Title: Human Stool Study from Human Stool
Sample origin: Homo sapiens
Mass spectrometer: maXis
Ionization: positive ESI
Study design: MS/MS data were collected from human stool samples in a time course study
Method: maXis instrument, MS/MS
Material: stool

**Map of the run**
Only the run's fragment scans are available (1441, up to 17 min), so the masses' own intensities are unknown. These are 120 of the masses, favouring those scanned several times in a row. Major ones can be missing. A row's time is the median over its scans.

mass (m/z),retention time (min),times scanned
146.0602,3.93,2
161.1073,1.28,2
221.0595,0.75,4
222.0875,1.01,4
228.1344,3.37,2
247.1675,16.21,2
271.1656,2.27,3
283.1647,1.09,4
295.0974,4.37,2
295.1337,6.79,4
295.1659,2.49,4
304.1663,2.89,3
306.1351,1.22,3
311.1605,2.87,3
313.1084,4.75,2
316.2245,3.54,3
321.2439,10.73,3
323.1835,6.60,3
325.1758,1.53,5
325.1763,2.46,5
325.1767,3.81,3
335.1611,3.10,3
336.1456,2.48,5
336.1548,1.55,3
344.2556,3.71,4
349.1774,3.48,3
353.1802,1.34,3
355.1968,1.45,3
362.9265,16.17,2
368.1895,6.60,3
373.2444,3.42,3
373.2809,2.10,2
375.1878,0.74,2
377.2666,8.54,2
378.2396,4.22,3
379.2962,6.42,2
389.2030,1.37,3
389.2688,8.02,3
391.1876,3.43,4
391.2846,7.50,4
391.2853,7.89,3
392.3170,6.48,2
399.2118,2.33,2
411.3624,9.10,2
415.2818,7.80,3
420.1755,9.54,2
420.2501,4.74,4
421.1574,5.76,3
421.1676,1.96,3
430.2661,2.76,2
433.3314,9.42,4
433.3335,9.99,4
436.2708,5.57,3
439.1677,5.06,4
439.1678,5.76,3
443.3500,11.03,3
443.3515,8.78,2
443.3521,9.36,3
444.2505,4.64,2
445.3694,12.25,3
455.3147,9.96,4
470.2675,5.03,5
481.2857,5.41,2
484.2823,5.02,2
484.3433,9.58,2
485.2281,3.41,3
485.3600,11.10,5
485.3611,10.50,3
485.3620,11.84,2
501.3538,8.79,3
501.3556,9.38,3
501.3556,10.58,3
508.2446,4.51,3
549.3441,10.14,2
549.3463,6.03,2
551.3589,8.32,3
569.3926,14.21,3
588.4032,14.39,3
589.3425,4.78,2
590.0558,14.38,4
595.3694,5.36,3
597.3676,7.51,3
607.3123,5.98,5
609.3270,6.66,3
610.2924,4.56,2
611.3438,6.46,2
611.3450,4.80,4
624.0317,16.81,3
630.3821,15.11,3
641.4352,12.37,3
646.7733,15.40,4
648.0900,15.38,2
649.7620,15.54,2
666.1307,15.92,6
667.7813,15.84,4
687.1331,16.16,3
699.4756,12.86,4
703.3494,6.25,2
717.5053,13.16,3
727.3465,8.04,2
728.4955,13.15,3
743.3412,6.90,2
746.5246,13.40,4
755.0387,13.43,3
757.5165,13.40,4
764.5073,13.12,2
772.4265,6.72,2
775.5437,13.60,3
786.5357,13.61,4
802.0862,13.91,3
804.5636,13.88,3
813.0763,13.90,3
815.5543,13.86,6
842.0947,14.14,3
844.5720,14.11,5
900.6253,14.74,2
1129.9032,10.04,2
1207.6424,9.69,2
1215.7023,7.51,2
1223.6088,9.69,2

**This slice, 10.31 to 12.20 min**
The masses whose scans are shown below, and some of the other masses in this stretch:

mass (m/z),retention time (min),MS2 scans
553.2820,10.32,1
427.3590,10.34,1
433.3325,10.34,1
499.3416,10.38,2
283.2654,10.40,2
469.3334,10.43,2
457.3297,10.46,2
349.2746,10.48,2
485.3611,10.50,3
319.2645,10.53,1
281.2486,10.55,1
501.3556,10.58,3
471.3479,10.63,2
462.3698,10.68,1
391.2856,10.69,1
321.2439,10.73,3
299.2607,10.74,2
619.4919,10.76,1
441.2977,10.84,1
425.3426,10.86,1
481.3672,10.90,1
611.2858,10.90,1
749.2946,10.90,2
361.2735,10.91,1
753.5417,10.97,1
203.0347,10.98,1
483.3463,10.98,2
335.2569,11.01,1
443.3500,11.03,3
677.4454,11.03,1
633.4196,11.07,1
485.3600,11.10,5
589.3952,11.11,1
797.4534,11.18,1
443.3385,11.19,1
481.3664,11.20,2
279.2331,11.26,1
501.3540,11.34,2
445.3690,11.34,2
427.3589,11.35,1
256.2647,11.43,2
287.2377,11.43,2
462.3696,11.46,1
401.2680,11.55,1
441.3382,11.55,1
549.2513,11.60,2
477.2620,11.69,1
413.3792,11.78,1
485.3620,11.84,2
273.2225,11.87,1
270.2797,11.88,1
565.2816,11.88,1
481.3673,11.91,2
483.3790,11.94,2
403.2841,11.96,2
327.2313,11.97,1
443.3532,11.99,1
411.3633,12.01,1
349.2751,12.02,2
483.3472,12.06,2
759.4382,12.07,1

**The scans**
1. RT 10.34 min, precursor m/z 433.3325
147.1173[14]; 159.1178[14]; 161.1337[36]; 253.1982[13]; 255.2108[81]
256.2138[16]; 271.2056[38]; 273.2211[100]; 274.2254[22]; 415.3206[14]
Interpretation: Composition C27H45O4+; not identified further.
Fragment ions:
m/z 415.3206 C27H43O3+ loss of H2O
m/z 273.2211 C19H29O+
m/z 271.2056 C19H27O+
m/z 255.2108 C19H27+
m/z 161.1337 C12H17+
m/z 159.1178 C12H15+
m/z 147.1173 C11H15+

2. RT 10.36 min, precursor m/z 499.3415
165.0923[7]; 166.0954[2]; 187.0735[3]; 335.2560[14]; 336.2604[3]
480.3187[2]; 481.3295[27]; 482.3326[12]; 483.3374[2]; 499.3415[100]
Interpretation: Ion C29H48NaO5+, likely [M+Na]+ of C29H48O5; structure open.
Chance of each structure for C29H48O5 [M+Na]+:
Cc1c(C)c2c(c(C)c1O)CCC(C)(CCCC(C)CCCC(C)(O)CCCC(C)C(=O)O)O2 (in silico): 0.16
CC1=C(C)C(=O)C(CCC(C)(O)CCCC(C)CCCC(C)CCCC(C)C(=O)O)=C(C)C1=O: 0.11
none of these: 0.73
Fragment ions:
m/z 499.3415 C29H48NaO5+ (precursor)
m/z 481.3295 C29H46NaO4+ loss of H2O
m/z 187.0735 C10H12NaO2+

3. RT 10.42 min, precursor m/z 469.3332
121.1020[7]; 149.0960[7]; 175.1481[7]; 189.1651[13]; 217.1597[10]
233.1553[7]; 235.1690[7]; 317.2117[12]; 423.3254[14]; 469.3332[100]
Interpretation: Composition C30H45O4+; not identified further.
Fragment ions:
m/z 469.3332 C30H45O4+ (precursor)
m/z 423.3254 C29H43O2+ loss of CH2O2
m/z 317.2117 C20H29O3+
m/z 235.1690 C15H23O2+
m/z 217.1597 C15H21O+
m/z 189.1651 C14H21+
m/z 175.1481 C13H19+
m/z 149.0960 C10H13O+
m/z 121.1020 C9H13+

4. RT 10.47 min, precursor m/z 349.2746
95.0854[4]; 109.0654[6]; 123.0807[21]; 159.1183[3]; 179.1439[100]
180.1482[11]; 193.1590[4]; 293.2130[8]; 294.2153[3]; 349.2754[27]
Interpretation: [M+H]+ of C22H36O3; a weak lead is 12,15-Epoxy-13,14-dimethyleicosa-10,12,14-trienoic acid, CCCCCc1oc(C=CCCCCCCCCC(=O)O)c(C)c1C or something close to it.
Chance of each structure for C22H36O3 [M+H]+:
12,15-Epoxy-13,14-dimethyleicosa-10,12,14-trienoic acid, CCCCCc1oc(C=CCCCCCCCCC(=O)O)c(C)c1C: 0.35
10-(4-octylfuran-3-yl)dec-8-enoic acid, CCCCCCCCc1cocc1CC=CCCCCCCC(=O)O: 0.04
none of these: 0.61
Fragment ions:
m/z 349.2754 C22H37O3+ (precursor)
m/z 293.2130 C18H29O3+ loss of C4H8
m/z 179.1439 C12H19O+
m/z 123.0807 C8H11O+
m/z 109.0654 C7H9O+

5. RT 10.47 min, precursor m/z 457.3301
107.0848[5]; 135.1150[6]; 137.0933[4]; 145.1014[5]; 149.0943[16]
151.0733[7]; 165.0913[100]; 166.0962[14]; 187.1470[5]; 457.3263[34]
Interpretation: Tentative composition C29H45O4+. A better scan would help confirm this.
Fragment ions:
m/z 457.3263 C29H45O4+ (precursor)
m/z 187.1470 C14H19+
m/z 165.0913 C10H13O2+
m/z 145.1014 C11H13+
m/z 107.0848 C8H11+

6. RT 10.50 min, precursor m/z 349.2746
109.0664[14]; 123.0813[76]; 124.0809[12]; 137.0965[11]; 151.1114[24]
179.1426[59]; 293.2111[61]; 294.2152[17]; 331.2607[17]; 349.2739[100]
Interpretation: Composition C22H37O3+; not identified further.
Fragment ions:
m/z 349.2739 C22H37O3+ (precursor)
m/z 293.2111 C18H29O3+ loss of C4H8
m/z 179.1426 C12H19O+
m/z 151.1114 C10H15O+
m/z 137.0965 C9H13O+
m/z 123.0813 C8H11O+

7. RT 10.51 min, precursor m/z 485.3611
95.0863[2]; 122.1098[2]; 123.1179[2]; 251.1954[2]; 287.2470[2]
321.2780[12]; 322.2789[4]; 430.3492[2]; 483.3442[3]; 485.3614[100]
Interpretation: Tentative composition C29H50NaO4+.

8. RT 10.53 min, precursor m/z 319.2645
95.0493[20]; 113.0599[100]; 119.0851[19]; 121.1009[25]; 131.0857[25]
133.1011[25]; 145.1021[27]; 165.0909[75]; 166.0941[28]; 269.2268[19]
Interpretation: Tentative composition C21H35O2+. A better scan would help confirm this.
Chance of each structure for C21H34O2 [M+H]+:
3alpha-hydroxy-5alpha-pregnan-20-one, CC(=O)C1CCC2C3CCC4CC(O)CCC4(C)C3CCC12C: 0.11
none of these: 0.89
Fragment ions:
m/z 269.2268 C20H29+
m/z 165.0909 C10H13O2+
m/z 145.1021 C11H13+
m/z 133.1011 C10H13+
m/z 131.0857 C10H11+
m/z 121.1009 C9H13+
m/z 119.0851 C9H11+
m/z 113.0599 C6H9O2+
m/z 95.0493 C6H7O+

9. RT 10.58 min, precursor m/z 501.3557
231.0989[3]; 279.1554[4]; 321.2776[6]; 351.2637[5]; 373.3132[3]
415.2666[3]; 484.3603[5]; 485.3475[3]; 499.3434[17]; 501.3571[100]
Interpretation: Tentative composition C29H50NaO5+. The call may need more than this one scan.

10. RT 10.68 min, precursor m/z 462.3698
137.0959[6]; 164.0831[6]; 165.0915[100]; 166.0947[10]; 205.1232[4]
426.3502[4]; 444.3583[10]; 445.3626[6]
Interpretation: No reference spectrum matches. Ranked ion formulas (unconfirmed): C27H48N3O3+ 0.78; C25H53NO4P+ 0.22. If right, neutral C27H47N3O3, [M+H]+. If C27H48N3O3+: peaks explained: 444.3583 C27H46N3O2+, 205.1232 C13H17O2+, 165.0915 C10H13O2+, 137.0959 C9H13O+. Neutral losses: H2O to 444.3583.

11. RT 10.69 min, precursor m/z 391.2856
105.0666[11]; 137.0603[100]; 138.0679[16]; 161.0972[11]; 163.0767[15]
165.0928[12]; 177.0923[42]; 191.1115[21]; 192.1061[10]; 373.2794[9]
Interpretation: Composition C24H39O4+; not identified further.
Fragment ions:
m/z 177.0923 C11H13O2+
m/z 161.0972 C11H13O+
m/z 138.0679 C8H10O2+•
m/z 137.0603 C8H9O2+

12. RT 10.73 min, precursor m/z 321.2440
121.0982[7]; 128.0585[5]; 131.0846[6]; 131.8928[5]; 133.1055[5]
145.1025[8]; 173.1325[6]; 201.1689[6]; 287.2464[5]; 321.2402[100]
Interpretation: Tentative composition C20H33O3+.

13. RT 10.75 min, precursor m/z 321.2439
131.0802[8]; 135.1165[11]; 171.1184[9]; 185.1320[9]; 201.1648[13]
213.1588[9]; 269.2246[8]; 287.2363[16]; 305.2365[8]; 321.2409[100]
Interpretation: Tentative composition C20H33O3+.

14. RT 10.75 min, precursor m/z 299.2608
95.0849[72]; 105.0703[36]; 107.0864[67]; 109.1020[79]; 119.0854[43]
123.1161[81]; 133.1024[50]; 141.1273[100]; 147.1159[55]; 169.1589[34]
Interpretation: [M+H]+ of C18H34O3; best candidate, uncertain: 10-Oxooctadecanoic acid, CCCCCCCCC(=O)CCCCCCCCC(=O)O. Class: Fatty Acyls.
Chance of each structure for C18H34O3 [M+H]+:
10-Oxooctadecanoic acid, CCCCCCCCC(=O)CCCCCCCCC(=O)O: 0.62
FA 18:1+1O, CCCCCCCCC1OC1CCCCCCCC(=O)O: 0.04
none of these: 0.34
Fragment ions:
m/z 169.1589 C11H21O+
m/z 147.1159 C11H15+
m/z 141.1273 C9H17O+
m/z 123.1161 C9H15+
m/z 119.0854 C9H11+
m/z 109.1020 C8H13+
m/z 107.0864 C8H11+
m/z 105.0703 C8H9+
m/z 95.0849 C7H11+

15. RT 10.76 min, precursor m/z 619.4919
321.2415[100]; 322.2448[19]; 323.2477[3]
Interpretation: Elutes with scan 14, and the two masses fit one molecule, C18H34O3, as [M+H]+ there and [2M+Na]+ here. So this ion is probably C36H68NaO6+.

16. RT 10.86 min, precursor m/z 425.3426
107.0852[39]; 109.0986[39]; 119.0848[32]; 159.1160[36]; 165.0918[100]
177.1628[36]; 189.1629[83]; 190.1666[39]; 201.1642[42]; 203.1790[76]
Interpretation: Tentative composition C29H45O2+.
Chance of each structure:
C=C(C)C1CCC2(C(=O)O)CCC3C(CCC4C3(C)CCC3C(C)(C)C(O)CCC34C)C12 as [M+H-H2O]+: 0.07
CC1CCCC2(C)CCC3(C)C(=CC=C4C5(C)CCCC(C)(C(=O)O)C5CCC43C)C12 as [M+H]+: 0.05
none of these: 0.88
Fragment ions:
m/z 203.1790 C15H23+
m/z 201.1642 C15H21+
m/z 189.1629 C14H21+
m/z 177.1628 C13H21+
m/z 165.0918 C10H13O2+
m/z 159.1160 C12H15+
m/z 119.0848 C9H11+
m/z 107.0852 C8H11+

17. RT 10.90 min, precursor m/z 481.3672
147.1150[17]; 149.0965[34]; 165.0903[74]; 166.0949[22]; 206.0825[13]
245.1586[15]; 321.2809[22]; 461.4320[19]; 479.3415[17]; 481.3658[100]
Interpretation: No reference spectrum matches. Formula: undetermined.

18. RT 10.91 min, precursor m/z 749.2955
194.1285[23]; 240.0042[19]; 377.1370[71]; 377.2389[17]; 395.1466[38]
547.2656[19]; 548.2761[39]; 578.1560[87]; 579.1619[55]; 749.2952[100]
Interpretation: [M+Na]+ of C42H46O11; a weak lead is CC(=CCOc1c2c(cc3occc13)OC1(C=C2)OC(CCC(C)=CCOc2c3ccoc3cc3oc(=O)ccc23)C(C)(C)O1)CCC(O)C(C)(C)O or something close to it.
Chance of each structure for C42H46O11 [M+Na]+:
CC(=CCOc1c2c(cc3occc13)OC1(C=C2)OC(CCC(C)=CCOc2c3ccoc3cc3oc(=O)ccc23)C(C)(C)O1)CCC(O)C(C)(C)O: 0.37
Paradisin A, CC(=CCOc1c2ccoc2cc2oc(=O)ccc12)CCC(OC(C)(C)C(O)CCC(C)=CCOc1c2ccoc2cc2oc(=O)ccc12)C(C)(C)O: 0.19
CC(=CCOc1c2c(cc3ccoc13)OC1(C=C2)OC(CCC(C)=CCOc2c3ccoc3cc3oc(=O)ccc23)C(C)(C)O1)CCC(O)C(C)(C)O: 0.04
none of these: 0.40
Fragment ions:
m/z 749.2952 C42H46NaO11+ (precursor)
m/z 578.1560 C32H27NaO9+•

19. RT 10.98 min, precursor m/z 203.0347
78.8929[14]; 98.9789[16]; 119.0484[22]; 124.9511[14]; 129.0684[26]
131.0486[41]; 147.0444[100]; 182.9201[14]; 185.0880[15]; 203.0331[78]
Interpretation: Ion C11H7O4+, likely [M+H]+ of C11H6O4; structure open.

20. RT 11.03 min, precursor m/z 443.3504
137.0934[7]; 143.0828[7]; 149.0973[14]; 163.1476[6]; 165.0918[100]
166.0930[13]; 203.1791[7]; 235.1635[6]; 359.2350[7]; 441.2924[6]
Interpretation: Tentative composition C29H47O3+. A better scan would help confirm this.
Chance of each structure for C29H48O4 [M+H-H2O]+:
13'-carboxy-alpha-tocopherol, Cc1c(C)c2c(c(C)c1O)CCC(C)(CCCC(C)CCCC(C)CCCC(C)C(=O)O)O2: 0.11
none of these: 0.89
Fragment ions:
m/z 203.1791 C15H23+
m/z 165.0918 C10H13O2+
m/z 163.1476 C12H19+

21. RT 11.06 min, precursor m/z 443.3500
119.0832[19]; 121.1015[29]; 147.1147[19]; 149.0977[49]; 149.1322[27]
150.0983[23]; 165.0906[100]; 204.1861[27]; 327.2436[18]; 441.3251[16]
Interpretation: Tentative composition C29H47O3+. A better scan would help confirm this. Much of the strong signal is not assigned to this ion.

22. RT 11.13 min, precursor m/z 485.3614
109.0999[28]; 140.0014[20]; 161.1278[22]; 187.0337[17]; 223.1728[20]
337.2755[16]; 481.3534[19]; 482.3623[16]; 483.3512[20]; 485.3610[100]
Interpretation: Tentative composition C31H49O4+. Much of the strong signal is not assigned to this ion.

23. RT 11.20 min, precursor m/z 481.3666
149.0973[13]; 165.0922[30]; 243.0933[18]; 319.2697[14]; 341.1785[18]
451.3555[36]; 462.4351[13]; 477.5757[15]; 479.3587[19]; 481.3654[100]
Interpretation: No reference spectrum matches. Formula: undetermined. Neutral losses: CH2O to 451.3555. Fragments with one fitting formula: 165.0922 C10H13O2+.

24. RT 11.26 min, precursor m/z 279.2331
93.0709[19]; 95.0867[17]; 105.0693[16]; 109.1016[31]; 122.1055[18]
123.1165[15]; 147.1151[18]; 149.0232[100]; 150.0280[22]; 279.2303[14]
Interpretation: Tentative composition C18H31O2+. Much of the strong signal is not assigned to this ion.

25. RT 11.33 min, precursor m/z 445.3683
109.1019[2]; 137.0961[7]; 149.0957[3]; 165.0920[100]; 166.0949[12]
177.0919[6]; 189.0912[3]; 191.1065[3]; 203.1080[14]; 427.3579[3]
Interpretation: Composition C29H49O3+; not identified further. Class: Prenol lipids.
Fragment ions:
m/z 203.1080 C13H15O2+
m/z 177.0919 C11H13O2+
m/z 165.0920 C10H13O2+
m/z 137.0961 C9H13O+

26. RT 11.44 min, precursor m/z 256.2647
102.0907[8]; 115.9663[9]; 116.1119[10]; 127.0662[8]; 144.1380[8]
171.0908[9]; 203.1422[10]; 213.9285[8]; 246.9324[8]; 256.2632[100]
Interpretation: Tentative composition C16H34NO+. The call may need more than this one scan.

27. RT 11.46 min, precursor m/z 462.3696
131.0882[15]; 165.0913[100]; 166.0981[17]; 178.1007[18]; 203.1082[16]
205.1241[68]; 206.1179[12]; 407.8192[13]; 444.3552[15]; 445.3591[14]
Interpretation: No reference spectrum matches. Ranked ion formulas (unconfirmed): C25H53NO4P+ 0.70. If right, neutral C25H52NO4P, [M+H]+.

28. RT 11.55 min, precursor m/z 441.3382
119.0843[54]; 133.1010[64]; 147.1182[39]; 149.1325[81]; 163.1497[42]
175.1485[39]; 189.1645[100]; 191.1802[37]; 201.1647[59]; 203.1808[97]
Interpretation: Level 3: related to the [M+H-H2O]+ ion of Oleanolic acid, CC1(C)CCC2(C(=O)O)CCC3(C)C(=CCC4C5(C)CCC(O)C(C)(C)C5CCC43C)C2C1, with +O -CH2 (+1.9793 Da). 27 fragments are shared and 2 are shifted. Ion formula C29H45O3+. The scaffold is a hypothesis.
Fragment ions:
m/z 203.1808 C15H23+
m/z 201.1647 C15H21+
m/z 191.1802 C14H23+
m/z 189.1645 C14H21+
m/z 175.1485 C13H19+
m/z 149.1325 C11H17+
m/z 133.1010 C10H13+

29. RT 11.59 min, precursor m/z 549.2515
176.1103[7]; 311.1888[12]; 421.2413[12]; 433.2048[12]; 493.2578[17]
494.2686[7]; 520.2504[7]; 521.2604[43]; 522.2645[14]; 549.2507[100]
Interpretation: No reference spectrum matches. Formula: undetermined.

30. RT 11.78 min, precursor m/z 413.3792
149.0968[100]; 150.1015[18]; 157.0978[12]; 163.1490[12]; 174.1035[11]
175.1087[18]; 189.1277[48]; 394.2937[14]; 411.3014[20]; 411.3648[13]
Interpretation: Tentative composition C29H49O+.
Fragment ions:
m/z 189.1277 C13H17O+
m/z 174.1035 C12H14O+•
m/z 163.1490 C12H19+
m/z 149.0968 C10H13O+

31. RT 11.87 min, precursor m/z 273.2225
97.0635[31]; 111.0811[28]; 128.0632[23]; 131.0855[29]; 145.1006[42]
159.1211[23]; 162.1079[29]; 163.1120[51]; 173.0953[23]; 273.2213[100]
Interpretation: Composition C19H29O+; not identified further.

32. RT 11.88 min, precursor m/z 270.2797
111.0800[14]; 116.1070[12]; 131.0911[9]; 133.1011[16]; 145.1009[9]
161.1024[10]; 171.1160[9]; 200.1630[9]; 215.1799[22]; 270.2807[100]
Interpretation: Tentative composition C17H36NO+. The call may need more than this one scan.

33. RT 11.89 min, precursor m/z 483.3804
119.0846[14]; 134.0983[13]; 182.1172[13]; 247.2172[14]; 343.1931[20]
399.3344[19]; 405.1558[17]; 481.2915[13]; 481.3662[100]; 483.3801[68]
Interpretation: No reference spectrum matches. Ranked ion formulas (unconfirmed): C27H51N2O5+ 0.14.

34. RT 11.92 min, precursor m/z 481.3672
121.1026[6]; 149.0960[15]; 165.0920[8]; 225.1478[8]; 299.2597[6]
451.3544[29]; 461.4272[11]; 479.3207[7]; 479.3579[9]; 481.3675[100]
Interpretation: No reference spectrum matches. Formula: undetermined. Neutral losses: CH2O to 451.3544. Fragments with one fitting formula: 165.0920 C10H13O2+.

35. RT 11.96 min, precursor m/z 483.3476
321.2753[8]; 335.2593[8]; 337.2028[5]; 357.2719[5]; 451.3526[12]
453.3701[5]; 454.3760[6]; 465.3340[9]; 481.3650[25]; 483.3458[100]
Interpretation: Tentative composition C31H47O4+.

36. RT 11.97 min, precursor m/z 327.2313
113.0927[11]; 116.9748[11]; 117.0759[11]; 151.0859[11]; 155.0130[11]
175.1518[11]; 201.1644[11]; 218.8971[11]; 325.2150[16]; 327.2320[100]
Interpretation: Tentative composition C22H31O2+. A better scan would help confirm this.

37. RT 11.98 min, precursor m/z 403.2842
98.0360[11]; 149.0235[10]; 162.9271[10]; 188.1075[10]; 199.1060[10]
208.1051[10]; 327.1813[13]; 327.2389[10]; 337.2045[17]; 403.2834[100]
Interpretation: Tentative composition C25H39O4+. A better scan would help confirm this.

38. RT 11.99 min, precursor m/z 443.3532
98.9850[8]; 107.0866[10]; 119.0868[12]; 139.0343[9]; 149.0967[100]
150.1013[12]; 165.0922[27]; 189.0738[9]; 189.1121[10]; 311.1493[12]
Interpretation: Tentative composition C29H47O3+.
Chance of each structure for C29H46O3 [M+H]+:
7-Oxocholesteryl acetate, CC(=O)OC1CCC2(C)C(=CC(=O)C3C2CCC2(C)C(C(C)CCCC(C)C)CCC32)C1: 0.25
none of these: 0.75
Fragment ions:
m/z 165.0922 C10H13O2+
m/z 149.0967 C10H13O+
m/z 107.0866 C8H11+

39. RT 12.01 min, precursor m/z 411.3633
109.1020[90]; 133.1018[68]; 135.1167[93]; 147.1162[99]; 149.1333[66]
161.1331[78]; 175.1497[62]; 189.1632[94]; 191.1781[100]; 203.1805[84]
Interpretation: Ion C29H47O+, likely [M+H]+ of C29H46O; structure open.
Chance of each structure for C29H46O [M+H]+:
CC1(C)CCC2CCC3(C)C(=CCC4C5(C)CCC(=O)C(C)(C)C5CCC43C)C2C1: 0.29
CC1CCC2(C)CCC3(C)C(=CCC4C5(C)CCC(=O)C(C)C5CCC43C)C2C1C: 0.03
none of these: 0.68
Fragment ions:
m/z 203.1805 C15H23+
m/z 191.1781 C14H23+
m/z 189.1632 C14H21+
m/z 161.1331 C12H17+
m/z 149.1333 C11H17+
m/z 147.1162 C11H15+
m/z 135.1167 C10H15+
m/z 133.1018 C10H13+
m/z 109.1020 C8H13+

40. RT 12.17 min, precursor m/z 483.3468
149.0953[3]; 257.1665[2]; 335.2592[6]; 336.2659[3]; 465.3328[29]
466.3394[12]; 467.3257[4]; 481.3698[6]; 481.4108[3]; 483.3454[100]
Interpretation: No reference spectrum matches. Ranked ion formulas (unconfirmed): C26H47N2O6+ 0.12.

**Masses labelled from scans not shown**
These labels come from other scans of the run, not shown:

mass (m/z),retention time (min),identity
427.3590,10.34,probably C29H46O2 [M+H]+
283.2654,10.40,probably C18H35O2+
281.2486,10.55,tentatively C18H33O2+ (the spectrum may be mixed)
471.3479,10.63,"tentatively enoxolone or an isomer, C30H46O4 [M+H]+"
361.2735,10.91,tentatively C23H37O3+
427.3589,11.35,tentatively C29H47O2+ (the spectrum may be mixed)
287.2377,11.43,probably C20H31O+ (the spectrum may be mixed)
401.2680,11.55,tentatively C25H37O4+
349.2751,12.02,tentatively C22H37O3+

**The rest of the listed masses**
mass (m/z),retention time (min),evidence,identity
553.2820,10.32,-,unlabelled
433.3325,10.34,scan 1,C27H45O4+
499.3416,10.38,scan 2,probably C29H48O5 [M+Na]+
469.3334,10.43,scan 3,C30H45O4+
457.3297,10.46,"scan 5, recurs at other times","tentatively C29H45O4+ (perhaps background, or a peak's tail)"
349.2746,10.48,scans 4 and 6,"tentatively 12,15-Epoxy-13,14-dimethyleicosa-10,12,14-trienoic acid or an isomer, C22H36O3 [M+H]+"
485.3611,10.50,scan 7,tentatively C29H50NaO4+
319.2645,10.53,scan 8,tentatively C21H35O2+
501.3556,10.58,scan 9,tentatively C29H50NaO5+
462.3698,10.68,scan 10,unlabelled
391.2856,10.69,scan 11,C24H39O4+
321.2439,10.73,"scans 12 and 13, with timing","tentatively C20H33O3+, though it may just be [M+Na]+ of the molecule that gives 299.2607 (tentatively 10-Oxooctadecanoic acid)"
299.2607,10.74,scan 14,"tentatively 10-Oxooctadecanoic acid, C18H34O3 [M+H]+"
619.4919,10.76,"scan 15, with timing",probably [2M+Na]+ of the molecule that gives 299.2607 (tentatively 10-Oxooctadecanoic acid)
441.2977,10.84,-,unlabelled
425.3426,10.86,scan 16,tentatively C29H45O2+
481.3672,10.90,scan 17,unlabelled
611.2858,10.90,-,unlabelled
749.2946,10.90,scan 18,"tentatively CC(=CCOc1c2c(cc3occc13)OC1(C=C2)OC(CCC(C)=CCOc2c3ccoc3cc3oc(=O)ccc23)C(C)(C)O1)CCC(O)C(C)(C)O or an isomer, C42H46O11 [M+Na]+"
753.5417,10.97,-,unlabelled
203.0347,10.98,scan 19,probably C11H6O4 [M+H]+
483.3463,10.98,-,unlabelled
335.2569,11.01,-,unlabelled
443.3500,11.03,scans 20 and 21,tentatively C29H47O3+
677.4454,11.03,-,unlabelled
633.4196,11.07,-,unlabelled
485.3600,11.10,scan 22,tentatively C31H49O4+ (the spectrum may be mixed)
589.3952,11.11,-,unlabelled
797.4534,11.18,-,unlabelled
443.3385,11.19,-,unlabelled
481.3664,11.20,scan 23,unlabelled
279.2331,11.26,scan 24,tentatively C18H31O2+ (the spectrum may be mixed)
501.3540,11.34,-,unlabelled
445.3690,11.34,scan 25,C29H49O3+
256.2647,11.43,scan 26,tentatively C16H34NO+
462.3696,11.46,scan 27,unlabelled
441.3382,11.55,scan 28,C29H45O3+
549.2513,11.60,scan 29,unlabelled
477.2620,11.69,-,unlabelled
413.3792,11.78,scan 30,tentatively C29H49O+
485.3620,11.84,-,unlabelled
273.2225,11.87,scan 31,probably C19H29O+
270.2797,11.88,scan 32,tentatively C17H36NO+
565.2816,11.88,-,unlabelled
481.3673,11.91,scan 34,unlabelled
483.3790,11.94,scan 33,unlabelled
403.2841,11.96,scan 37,tentatively C25H39O4+
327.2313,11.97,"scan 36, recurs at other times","tentatively C22H31O2+ (perhaps background, or a peak's tail)"
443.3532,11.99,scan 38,tentatively C29H47O3+
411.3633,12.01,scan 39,probably C29H46O [M+H]+
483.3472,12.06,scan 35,tentatively C31H47O4+
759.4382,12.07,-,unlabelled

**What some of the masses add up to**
- At 10.74 min, 2 masses probably come from one molecule, tentatively 10-Oxooctadecanoic acid (C18H34O3): 299.2607 [M+H]+ and 619.4919 [2M+Na]+.